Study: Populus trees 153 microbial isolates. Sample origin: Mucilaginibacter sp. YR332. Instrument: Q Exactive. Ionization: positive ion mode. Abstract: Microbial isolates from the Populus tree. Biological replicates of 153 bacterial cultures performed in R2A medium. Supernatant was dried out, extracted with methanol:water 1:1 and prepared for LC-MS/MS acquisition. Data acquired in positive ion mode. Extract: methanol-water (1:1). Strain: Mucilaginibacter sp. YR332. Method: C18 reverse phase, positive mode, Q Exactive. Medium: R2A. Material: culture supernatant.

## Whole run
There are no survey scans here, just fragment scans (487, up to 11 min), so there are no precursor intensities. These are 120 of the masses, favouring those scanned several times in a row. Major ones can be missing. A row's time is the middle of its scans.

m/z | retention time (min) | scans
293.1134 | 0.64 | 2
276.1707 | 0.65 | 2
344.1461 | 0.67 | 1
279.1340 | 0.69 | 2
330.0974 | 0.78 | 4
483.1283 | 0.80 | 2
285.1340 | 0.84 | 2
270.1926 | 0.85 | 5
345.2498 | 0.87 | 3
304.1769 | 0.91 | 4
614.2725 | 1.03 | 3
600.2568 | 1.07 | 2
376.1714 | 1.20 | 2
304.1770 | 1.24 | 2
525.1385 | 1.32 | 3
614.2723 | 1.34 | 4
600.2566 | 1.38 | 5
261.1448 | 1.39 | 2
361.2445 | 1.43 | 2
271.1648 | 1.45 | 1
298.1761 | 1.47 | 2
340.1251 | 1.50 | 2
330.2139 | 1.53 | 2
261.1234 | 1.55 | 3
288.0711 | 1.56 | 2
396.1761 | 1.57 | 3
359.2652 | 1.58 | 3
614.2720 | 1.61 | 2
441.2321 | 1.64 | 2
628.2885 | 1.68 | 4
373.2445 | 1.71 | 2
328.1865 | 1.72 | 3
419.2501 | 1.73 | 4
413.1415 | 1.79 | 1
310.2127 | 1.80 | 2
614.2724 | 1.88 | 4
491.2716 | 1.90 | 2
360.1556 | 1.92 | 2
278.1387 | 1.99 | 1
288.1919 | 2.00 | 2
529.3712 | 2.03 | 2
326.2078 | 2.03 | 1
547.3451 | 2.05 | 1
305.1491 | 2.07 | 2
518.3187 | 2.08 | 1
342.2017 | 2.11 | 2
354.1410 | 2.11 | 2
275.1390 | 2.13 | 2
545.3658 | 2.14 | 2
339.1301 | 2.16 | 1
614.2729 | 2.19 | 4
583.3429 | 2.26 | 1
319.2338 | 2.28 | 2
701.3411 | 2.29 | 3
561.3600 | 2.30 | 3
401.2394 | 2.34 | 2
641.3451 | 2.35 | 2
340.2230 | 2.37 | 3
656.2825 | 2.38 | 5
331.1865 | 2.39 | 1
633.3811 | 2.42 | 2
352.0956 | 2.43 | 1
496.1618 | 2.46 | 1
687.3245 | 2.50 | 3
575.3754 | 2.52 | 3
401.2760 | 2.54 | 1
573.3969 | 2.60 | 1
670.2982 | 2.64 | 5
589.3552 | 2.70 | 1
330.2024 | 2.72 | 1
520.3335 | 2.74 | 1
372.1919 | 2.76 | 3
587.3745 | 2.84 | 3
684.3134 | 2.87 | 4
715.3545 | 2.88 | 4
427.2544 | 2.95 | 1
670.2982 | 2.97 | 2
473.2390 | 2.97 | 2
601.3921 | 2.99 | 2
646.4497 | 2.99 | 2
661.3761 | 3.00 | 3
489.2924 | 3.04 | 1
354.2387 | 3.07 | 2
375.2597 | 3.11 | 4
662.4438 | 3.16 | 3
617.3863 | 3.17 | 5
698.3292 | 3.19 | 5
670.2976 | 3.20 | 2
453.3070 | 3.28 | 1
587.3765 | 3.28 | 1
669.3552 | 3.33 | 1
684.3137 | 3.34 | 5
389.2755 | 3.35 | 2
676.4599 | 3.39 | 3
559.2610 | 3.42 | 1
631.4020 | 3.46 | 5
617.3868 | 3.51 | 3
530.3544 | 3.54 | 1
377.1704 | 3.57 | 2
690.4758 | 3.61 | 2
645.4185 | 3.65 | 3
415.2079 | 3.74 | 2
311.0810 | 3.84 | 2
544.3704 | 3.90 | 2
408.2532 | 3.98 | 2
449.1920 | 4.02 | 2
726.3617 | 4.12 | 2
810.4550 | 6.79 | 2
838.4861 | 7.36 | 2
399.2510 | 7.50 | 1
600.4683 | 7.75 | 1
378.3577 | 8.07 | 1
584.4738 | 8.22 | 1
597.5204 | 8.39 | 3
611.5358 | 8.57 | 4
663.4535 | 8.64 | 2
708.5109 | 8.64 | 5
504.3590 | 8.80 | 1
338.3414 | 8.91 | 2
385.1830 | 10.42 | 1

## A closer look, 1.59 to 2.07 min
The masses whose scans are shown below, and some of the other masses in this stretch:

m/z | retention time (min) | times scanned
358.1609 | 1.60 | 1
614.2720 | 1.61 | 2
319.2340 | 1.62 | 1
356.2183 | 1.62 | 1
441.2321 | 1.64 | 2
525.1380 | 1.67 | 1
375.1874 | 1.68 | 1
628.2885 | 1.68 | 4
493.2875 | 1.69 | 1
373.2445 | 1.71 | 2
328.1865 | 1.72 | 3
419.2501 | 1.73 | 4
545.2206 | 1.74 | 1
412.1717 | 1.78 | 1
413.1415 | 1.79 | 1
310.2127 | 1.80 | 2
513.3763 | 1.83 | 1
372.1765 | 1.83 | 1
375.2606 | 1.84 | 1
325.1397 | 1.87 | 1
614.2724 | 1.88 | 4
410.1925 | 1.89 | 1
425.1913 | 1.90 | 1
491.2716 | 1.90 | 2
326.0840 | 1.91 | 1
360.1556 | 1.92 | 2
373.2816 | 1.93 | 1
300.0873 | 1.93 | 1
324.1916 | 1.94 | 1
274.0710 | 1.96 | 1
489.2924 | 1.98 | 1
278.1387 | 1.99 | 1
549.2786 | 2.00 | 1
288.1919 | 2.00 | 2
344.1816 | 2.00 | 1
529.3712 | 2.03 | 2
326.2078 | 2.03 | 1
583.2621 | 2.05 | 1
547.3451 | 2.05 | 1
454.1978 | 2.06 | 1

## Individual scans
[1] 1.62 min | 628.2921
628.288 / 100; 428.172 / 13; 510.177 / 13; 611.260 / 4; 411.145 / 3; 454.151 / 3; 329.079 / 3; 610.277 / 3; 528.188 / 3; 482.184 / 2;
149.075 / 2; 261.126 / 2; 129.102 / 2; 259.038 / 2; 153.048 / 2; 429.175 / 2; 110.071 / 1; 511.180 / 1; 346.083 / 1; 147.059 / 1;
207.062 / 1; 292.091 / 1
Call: Low-mass fragments fit 129.102 C6H13N2O+, 110.071 C5H8N3+. No confident formula. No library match.

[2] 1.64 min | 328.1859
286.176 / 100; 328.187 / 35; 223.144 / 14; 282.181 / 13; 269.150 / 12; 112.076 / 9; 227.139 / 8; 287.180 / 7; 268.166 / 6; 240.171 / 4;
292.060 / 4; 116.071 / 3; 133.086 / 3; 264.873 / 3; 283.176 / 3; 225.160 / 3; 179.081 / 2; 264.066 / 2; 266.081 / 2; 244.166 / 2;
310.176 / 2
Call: Ion C15H26N3O5+, likely [M+H]+ of C15H25N3O5; structure open.
Peak formulas, by exact mass: 112.076: C6H10NO+ | 223.144: C12H19N2O2+ (loss of C3H7NO3) | 227.139: C11H19N2O3+ (loss of C4H7NO2) | 240.171: C12H22N3O2+ (loss of C3H4O3) | 268.166: C13H22N3O3+ (loss of C2H4O2) | 269.150: C13H21N2O4+ (loss of C2H5NO) | 282.181: C14H24N3O3+ (loss of CH2O2) | 286.176: C13H24N3O4+ (loss of C2H2O) | 328.187: precursor

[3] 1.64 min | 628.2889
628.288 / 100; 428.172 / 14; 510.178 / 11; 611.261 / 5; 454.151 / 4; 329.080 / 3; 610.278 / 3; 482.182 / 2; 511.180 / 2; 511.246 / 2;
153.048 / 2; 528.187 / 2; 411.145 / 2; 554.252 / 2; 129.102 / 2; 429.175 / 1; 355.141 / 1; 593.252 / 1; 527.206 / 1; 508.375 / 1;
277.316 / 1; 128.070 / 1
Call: Mass differences fit NH3 to 611.261, H2O to 610.278. Low-mass fragments fit 129.102 C6H13N2O+. Formula candidates: C33H38N7O6+ 0.10. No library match.

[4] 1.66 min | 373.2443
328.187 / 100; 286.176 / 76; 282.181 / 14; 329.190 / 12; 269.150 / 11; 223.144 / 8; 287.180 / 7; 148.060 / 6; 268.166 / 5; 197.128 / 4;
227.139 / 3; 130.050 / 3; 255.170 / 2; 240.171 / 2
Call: Tentative composition C17H33N4O5+. Another ion of the same compound would help confirm this.
Peak formulas, by exact mass: 148.060: C5H10NO4+ | 197.128: C10H17N2O2+ (loss of C7H16N2O3) | 223.144: C12H19N2O2+ (loss of C5H14N2O3) | 268.166: C13H22N3O3+ (loss of C4H11NO2) | 269.150: C13H21N2O4+ (loss of C4H12N2O) | 282.181: C14H24N3O3+ (loss of C3H9NO2) | 286.176: C13H24N3O4+ (loss of C4H9NO) | 328.187: C15H26N3O5+ (loss of C2H7N)

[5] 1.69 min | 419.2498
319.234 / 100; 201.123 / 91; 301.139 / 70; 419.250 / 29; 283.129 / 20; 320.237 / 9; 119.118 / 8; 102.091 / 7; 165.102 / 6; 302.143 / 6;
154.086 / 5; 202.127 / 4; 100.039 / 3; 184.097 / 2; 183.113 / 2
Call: [M+H]+ of C18H34N4O7; best candidate, uncertain: bisucaberin B, NCCCCCN(O)C(=O)CCC(=O)NCCCCCN(O)C(=O)CCC(=O)O. Likely class: Fatty Acyls.
Peak formulas, by exact mass: 102.091: C5H12NO+ | 119.118: C5H15N2O+ | 154.086: C8H12NO2+ | 165.102: C9H13N2O+ | 201.123: C9H17N2O3+ | 301.139: C13H21N2O6+ (loss of C5H14N2O) | 319.234: C14H31N4O4+ (loss of C4H4O3) | 419.250: precursor
Chance of each structure for C18H34N4O7 [M+H]+: 60% bisucaberin B, NCCCCCN(O)C(=O)CCC(=O)NCCCCCN(O)C(=O)CCC(=O)O | 40% something else

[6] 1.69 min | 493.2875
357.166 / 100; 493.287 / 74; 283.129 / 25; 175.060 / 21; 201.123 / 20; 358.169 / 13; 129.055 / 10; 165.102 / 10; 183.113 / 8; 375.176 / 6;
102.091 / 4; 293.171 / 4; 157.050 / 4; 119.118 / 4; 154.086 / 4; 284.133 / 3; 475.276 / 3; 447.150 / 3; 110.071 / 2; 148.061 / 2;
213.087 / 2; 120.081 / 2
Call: Low-mass fragments fit 165.102 C9H13N2O+, 129.055 C6H9O3+. No confident formula. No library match.

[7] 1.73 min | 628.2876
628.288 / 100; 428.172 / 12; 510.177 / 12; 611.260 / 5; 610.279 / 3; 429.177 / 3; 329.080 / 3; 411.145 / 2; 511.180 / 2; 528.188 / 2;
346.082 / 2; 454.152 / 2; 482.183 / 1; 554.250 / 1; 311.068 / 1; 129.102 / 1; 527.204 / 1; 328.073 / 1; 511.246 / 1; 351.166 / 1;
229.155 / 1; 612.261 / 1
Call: Mass differences fit NH3 to 611.260, H2O to 610.279. Low-mass fragments fit 129.102 C6H13N2O+. Formula candidates: C32H42N3O10+ 0.46; C33H38N7O6+ 0.10. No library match.

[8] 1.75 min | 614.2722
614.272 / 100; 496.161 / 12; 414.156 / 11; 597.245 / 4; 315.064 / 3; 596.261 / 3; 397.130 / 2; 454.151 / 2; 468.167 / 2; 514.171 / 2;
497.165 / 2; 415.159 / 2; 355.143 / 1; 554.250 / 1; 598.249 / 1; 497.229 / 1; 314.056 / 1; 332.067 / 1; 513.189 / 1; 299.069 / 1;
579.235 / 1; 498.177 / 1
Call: Mass differences fit NH3 to 597.245, H2O to 596.261, C2H4O2 to 554.250. Formula candidates: C31H40N3O10+ 0.30. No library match.

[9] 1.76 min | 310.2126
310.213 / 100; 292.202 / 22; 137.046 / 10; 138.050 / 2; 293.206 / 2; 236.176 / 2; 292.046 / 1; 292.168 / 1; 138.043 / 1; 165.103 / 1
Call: Ion formula C16H28N3O3+; adduct and structure open.
Peak formulas, by exact mass: 236.176: C13H22N3O+ (loss of C3H6O2) | 292.202: C16H26N3O2+ (loss of H2O) | 310.213: precursor

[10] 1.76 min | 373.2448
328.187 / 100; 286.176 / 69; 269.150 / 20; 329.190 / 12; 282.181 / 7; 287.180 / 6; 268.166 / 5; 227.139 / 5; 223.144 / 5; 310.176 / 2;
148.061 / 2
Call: Mass differences fit C2H7N to 328.187. Formula candidates: C17H33N4O5+ 0.29. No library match.

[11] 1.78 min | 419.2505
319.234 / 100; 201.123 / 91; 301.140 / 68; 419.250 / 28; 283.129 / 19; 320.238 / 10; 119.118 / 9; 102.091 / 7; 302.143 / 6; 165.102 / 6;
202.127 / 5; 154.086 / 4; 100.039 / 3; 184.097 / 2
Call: [M+H]+ of C18H34N4O7; best candidate, uncertain: bisucaberin B, NCCCCCN(O)C(=O)CCC(=O)NCCCCCN(O)C(=O)CCC(=O)O.
Peak formulas, by exact mass: 102.091: C5H12NO+ | 119.118: C5H15N2O+ | 165.102: C9H13N2O+ | 201.123: C9H17N2O3+ | 301.140: C13H21N2O6+ (loss of C5H14N2O) | 319.234: C14H31N4O4+ (loss of C4H4O3) | 419.250: precursor
Chance of each structure for C18H34N4O7 [M+H]+: 60% bisucaberin B, NCCCCCN(O)C(=O)CCC(=O)NCCCCCN(O)C(=O)CCC(=O)O | 40% something else

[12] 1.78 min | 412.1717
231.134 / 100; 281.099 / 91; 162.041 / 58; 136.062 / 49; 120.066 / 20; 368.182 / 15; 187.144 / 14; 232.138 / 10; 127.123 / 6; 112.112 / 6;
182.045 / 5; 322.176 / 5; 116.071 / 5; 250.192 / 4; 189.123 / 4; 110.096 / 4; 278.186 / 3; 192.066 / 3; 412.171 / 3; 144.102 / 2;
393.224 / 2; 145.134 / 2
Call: Tentative composition C18H26N3O8+. Another ion of the same compound would help confirm this.

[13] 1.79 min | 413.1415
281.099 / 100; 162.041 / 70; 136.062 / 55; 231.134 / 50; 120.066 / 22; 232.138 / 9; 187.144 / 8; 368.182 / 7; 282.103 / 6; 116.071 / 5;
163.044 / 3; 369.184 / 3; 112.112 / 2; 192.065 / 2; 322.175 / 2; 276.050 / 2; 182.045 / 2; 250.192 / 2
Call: Level 3: C15H20N6O8 | [M+H]+ | N6-Threonylcarbamoyladenosine or isomer | c1nc(NC(=O)NC(C(=O)O)C(C)O)c2ncn(C3OC(CO)C(O)C3O)c2n1. Belongs to Nucleosides, nucleotides, and analogues / Purine nucleosides.
Peak formulas, by exact mass: 120.066: C4H10NO3+ | 136.062: C5H6N5+ | 162.041: C6H4N5O+ | 281.099: C10H13N6O4+ (loss of C5H8O4)

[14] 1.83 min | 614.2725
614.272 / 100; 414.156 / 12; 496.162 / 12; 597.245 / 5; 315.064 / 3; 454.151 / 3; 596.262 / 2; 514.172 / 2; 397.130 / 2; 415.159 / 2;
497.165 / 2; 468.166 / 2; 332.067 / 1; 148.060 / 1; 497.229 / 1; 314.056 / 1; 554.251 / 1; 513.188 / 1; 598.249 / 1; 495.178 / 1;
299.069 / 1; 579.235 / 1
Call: Mass differences fit NH3 to 597.245, H2O to 596.262. Formula candidates: C31H40N3O10+ 0.18. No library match.

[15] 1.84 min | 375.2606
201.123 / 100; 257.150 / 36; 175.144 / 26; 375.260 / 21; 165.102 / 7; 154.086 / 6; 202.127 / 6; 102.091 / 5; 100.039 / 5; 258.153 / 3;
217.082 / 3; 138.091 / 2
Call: Ion C17H35N4O5+, likely [M+H]+ of C17H34N4O5; structure open.
Peak formulas, by exact mass: 100.039: C4H6NO2+ | 102.091: C5H12NO+ | 154.086: C8H12NO2+ | 165.102: C9H13N2O+ | 175.144: C8H19N2O2+ | 201.123: C9H17N2O3+ (loss of C8H18N2O2) | 257.150: C12H21N2O4+ (loss of C5H14N2O) | 375.260: precursor
Chance of each structure for C17H34N4O5 [M+H]+: 19% CCC(=O)N(O)CCCCCNC(=O)CCC(=O)N(O)CCCCCN (in silico) | 81% something else

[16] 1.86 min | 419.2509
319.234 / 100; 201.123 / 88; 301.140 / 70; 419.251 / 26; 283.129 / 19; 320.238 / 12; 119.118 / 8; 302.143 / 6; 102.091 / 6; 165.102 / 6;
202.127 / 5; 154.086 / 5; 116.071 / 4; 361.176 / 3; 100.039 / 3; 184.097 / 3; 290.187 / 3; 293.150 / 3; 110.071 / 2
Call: [M+H]+ of C18H34N4O7; best candidate, uncertain: bisucaberin B, NCCCCCN(O)C(=O)CCC(=O)NCCCCCN(O)C(=O)CCC(=O)O. Likely class: Fatty Acyls.
Peak formulas, by exact mass: 102.091: C5H12NO+ | 119.118: C5H15N2O+ | 154.086: C8H12NO2+ | 165.102: C9H13N2O+ | 201.123: C9H17N2O3+ | 301.140: C13H21N2O6+ (loss of C5H14N2O) | 319.234: C14H31N4O4+ (loss of C4H4O3) | 419.251: precursor
Chance of each structure for C18H34N4O7 [M+H]+: 60% bisucaberin B, NCCCCCN(O)C(=O)CCC(=O)NCCCCCN(O)C(=O)CCC(=O)O | 40% something else

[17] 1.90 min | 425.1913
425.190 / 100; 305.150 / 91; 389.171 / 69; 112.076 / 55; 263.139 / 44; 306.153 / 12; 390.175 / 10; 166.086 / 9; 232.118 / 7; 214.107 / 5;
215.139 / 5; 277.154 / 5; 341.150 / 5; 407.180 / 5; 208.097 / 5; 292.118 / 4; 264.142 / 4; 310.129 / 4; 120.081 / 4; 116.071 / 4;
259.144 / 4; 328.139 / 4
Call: Ion C20H29N2O8+, likely [M+H]+ of C20H28N2O8; structure open.
Peak formulas, by exact mass: 112.076: C6H10NO+ | 116.071: C5H10NO2+ | 120.081: C8H10N+ | 166.086: C9H12NO2+ | 208.097: C11H14NO3+ | 214.107: C10H16NO4+ | 215.139: C10H19N2O3+ | 232.118: C10H18NO5+ (loss of C10H11NO3) | 259.144: C15H19N2O2+ (loss of C5H10O6) | 263.139: C14H19N2O3+ (loss of C6H10O5) | 277.154: C15H21N2O3+ (loss of C5H8O5) | 292.118: C15H18NO5+ (loss of C5H11NO3) | 305.150: C16H21N2O4+ (loss of C4H8O4) | 310.129: C15H20NO6+ (loss of C5H9NO2) | 341.150: C19H21N2O4+ | 389.171: C20H25N2O6+ (loss of 2 H2O) | 425.190: precursor

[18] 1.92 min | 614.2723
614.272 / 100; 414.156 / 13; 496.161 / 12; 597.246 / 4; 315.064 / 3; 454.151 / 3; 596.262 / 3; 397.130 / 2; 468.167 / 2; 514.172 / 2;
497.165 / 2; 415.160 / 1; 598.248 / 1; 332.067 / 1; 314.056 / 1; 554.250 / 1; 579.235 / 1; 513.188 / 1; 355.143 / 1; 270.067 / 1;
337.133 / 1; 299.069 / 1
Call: Mass differences fit NH3 to 597.246, H2O to 596.262. Formula candidates: C31H40N3O10+ 0.26. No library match.

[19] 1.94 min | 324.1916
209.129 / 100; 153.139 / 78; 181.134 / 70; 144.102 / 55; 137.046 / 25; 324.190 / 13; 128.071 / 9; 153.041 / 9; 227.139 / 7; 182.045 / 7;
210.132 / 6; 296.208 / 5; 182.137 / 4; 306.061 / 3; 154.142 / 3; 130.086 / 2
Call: Ion C16H26N3O4+, likely [M+H]+ of C16H25N3O4; structure open. Likely class: Carboxylic acids and derivatives.
Peak formulas, by exact mass: 128.071: C6H10NO2+ (loss of C10H16N2O2) | 144.102: C7H14NO2+ (loss of C9H12N2O2) | 153.139: C9H17N2+ (loss of C7H9NO4) | 181.134: C10H17N2O+ (loss of C6H9NO3) | 182.045: C8H8NO4+ (loss of C8H18N2) | 209.129: C11H17N2O2+ (loss of C5H9NO2) | 227.139: C11H19N2O3+ (loss of C5H7NO) | 324.190: precursor

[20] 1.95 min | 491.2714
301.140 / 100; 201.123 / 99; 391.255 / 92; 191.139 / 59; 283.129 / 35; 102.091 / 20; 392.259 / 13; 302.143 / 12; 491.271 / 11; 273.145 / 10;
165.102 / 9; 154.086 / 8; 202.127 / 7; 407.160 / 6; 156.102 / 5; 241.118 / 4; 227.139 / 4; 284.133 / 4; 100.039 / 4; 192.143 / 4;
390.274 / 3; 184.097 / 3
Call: Ion C21H39N4O9+, likely [M+H]+ of C21H38N4O9; structure open. Likely class: Fatty Acyls.
Peak formulas, by exact mass: 102.091: C5H12NO+ | 154.086: C8H12NO2+ | 156.102: C8H14NO2+ | 165.102: C9H13N2O+ | 191.139: C8H19N2O3+ | 201.123: C9H17N2O3+ | 241.118: C11H17N2O4+ | 273.145: C12H21N2O5+ | 283.129: C13H19N2O5+ | 301.140: C13H21N2O6+ (loss of C8H18N2O3) | 391.255: C17H35N4O6+ (loss of C4H4O3) | 491.271: precursor

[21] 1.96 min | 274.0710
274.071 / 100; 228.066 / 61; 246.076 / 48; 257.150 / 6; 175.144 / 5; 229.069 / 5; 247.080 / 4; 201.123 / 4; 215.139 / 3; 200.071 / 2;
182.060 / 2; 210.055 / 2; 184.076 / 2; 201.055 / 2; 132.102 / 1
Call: Ion C14H12NO5+, likely [M+H]+ of C14H11NO5; structure open.
Peak formulas, by exact mass: 228.066: C13H10NO3+ (loss of CH2O2) | 246.076: C13H12NO4+ (loss of CO) | 274.071: precursor

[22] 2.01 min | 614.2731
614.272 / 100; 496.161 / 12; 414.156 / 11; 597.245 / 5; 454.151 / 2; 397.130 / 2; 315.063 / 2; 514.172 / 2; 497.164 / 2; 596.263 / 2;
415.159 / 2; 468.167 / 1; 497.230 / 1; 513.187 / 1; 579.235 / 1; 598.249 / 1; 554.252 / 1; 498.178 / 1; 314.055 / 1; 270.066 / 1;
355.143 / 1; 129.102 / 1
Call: Mass differences fit H2O to 596.263. Low-mass fragments fit 129.102 C6H13N2O+. Formula candidates: C31H40N3O10+ 0.17; C32H36N7O6+ 0.10. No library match.

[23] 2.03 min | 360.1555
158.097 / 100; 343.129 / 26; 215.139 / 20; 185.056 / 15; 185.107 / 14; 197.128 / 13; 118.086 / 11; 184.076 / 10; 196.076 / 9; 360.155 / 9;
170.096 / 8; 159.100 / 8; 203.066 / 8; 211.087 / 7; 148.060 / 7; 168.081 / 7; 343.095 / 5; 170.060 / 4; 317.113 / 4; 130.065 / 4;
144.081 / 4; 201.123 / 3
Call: Ion C18H22N3O5+, likely [M+H]+ of C18H21N3O5; structure open.
Peak formulas, by exact mass: 118.086: C5H12NO2+ | 148.060: C5H10NO4+ | 158.097: C11H12N+ | 168.081: C12H10N+ (loss of C6H12N2O5) | 170.060: C11H8NO+ (loss of C7H14N2O4) | 170.096: C12H12N+ (loss of C6H10N2O5) | 184.076: C12H10NO+ (loss of C6H12N2O4) | 185.056: C7H9N2O4+ (loss of C11H13NO) | 185.107: C12H13N2+ (loss of C6H9NO5) | 196.076: C13H10NO+ (loss of C5H12N2O4) | 197.128: C10H17N2O2+ (loss of C8H5NO3) | 203.066: C7H11N2O5+ (loss of C11H11N) | 211.087: C13H11N2O+ (loss of C5H11NO4) | 343.129: C18H19N2O5+ (loss of NH3) | 360.155: precursor
Chance of each structure for C18H21N3O5 [M+H]+: 14% CC1NC(C(=O)NC(CCC(=O)O)C(=O)O)Cc2c1[nH]c1ccccc21 (in silico) | 86% something else

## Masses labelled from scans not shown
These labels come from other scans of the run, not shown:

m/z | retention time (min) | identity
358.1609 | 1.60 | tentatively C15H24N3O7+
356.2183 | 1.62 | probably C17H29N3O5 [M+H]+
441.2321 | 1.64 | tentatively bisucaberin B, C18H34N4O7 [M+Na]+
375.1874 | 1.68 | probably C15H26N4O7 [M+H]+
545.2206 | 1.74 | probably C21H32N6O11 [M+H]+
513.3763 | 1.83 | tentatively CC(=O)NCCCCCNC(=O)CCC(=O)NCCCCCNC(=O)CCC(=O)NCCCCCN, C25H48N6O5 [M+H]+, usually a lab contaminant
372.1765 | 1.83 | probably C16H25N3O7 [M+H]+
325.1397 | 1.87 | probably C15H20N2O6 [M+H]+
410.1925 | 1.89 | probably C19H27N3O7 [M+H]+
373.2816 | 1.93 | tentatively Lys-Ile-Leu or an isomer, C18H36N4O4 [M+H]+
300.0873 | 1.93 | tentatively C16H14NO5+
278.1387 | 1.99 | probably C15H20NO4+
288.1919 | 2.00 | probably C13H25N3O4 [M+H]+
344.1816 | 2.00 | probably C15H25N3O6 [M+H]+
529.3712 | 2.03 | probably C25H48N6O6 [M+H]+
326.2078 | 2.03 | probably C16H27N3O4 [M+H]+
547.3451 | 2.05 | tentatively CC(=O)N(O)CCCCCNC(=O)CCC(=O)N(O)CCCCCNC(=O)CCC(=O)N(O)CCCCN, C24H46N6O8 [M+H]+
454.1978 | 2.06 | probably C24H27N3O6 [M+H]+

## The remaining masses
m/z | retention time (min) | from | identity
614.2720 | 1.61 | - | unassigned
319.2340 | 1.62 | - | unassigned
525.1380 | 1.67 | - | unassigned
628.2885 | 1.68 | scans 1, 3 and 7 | unassigned
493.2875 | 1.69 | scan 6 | unassigned
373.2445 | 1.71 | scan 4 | tentatively C17H33N4O5+
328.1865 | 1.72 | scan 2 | probably C15H25N3O5 [M+H]+
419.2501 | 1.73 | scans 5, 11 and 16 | tentatively bisucaberin B, C18H34N4O7 [M+H]+
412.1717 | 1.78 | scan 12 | tentatively C18H26N3O8+
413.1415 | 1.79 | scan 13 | tentatively N6-Threonylcarbamoyladenosine or an isomer, C15H20N6O8 [M+H]+
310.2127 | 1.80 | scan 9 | C16H28N3O3+
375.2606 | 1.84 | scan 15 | probably C17H34N4O5 [M+H]+
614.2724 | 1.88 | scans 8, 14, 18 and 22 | unassigned
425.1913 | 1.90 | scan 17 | probably C20H28N2O8 [M+H]+
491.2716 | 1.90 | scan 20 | probably C21H38N4O9 [M+H]+
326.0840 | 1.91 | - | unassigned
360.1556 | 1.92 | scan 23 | probably C18H21N3O5 [M+H]+
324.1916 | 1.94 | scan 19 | probably C16H25N3O4 [M+H]+
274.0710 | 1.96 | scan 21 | probably C14H11NO5 [M+H]+
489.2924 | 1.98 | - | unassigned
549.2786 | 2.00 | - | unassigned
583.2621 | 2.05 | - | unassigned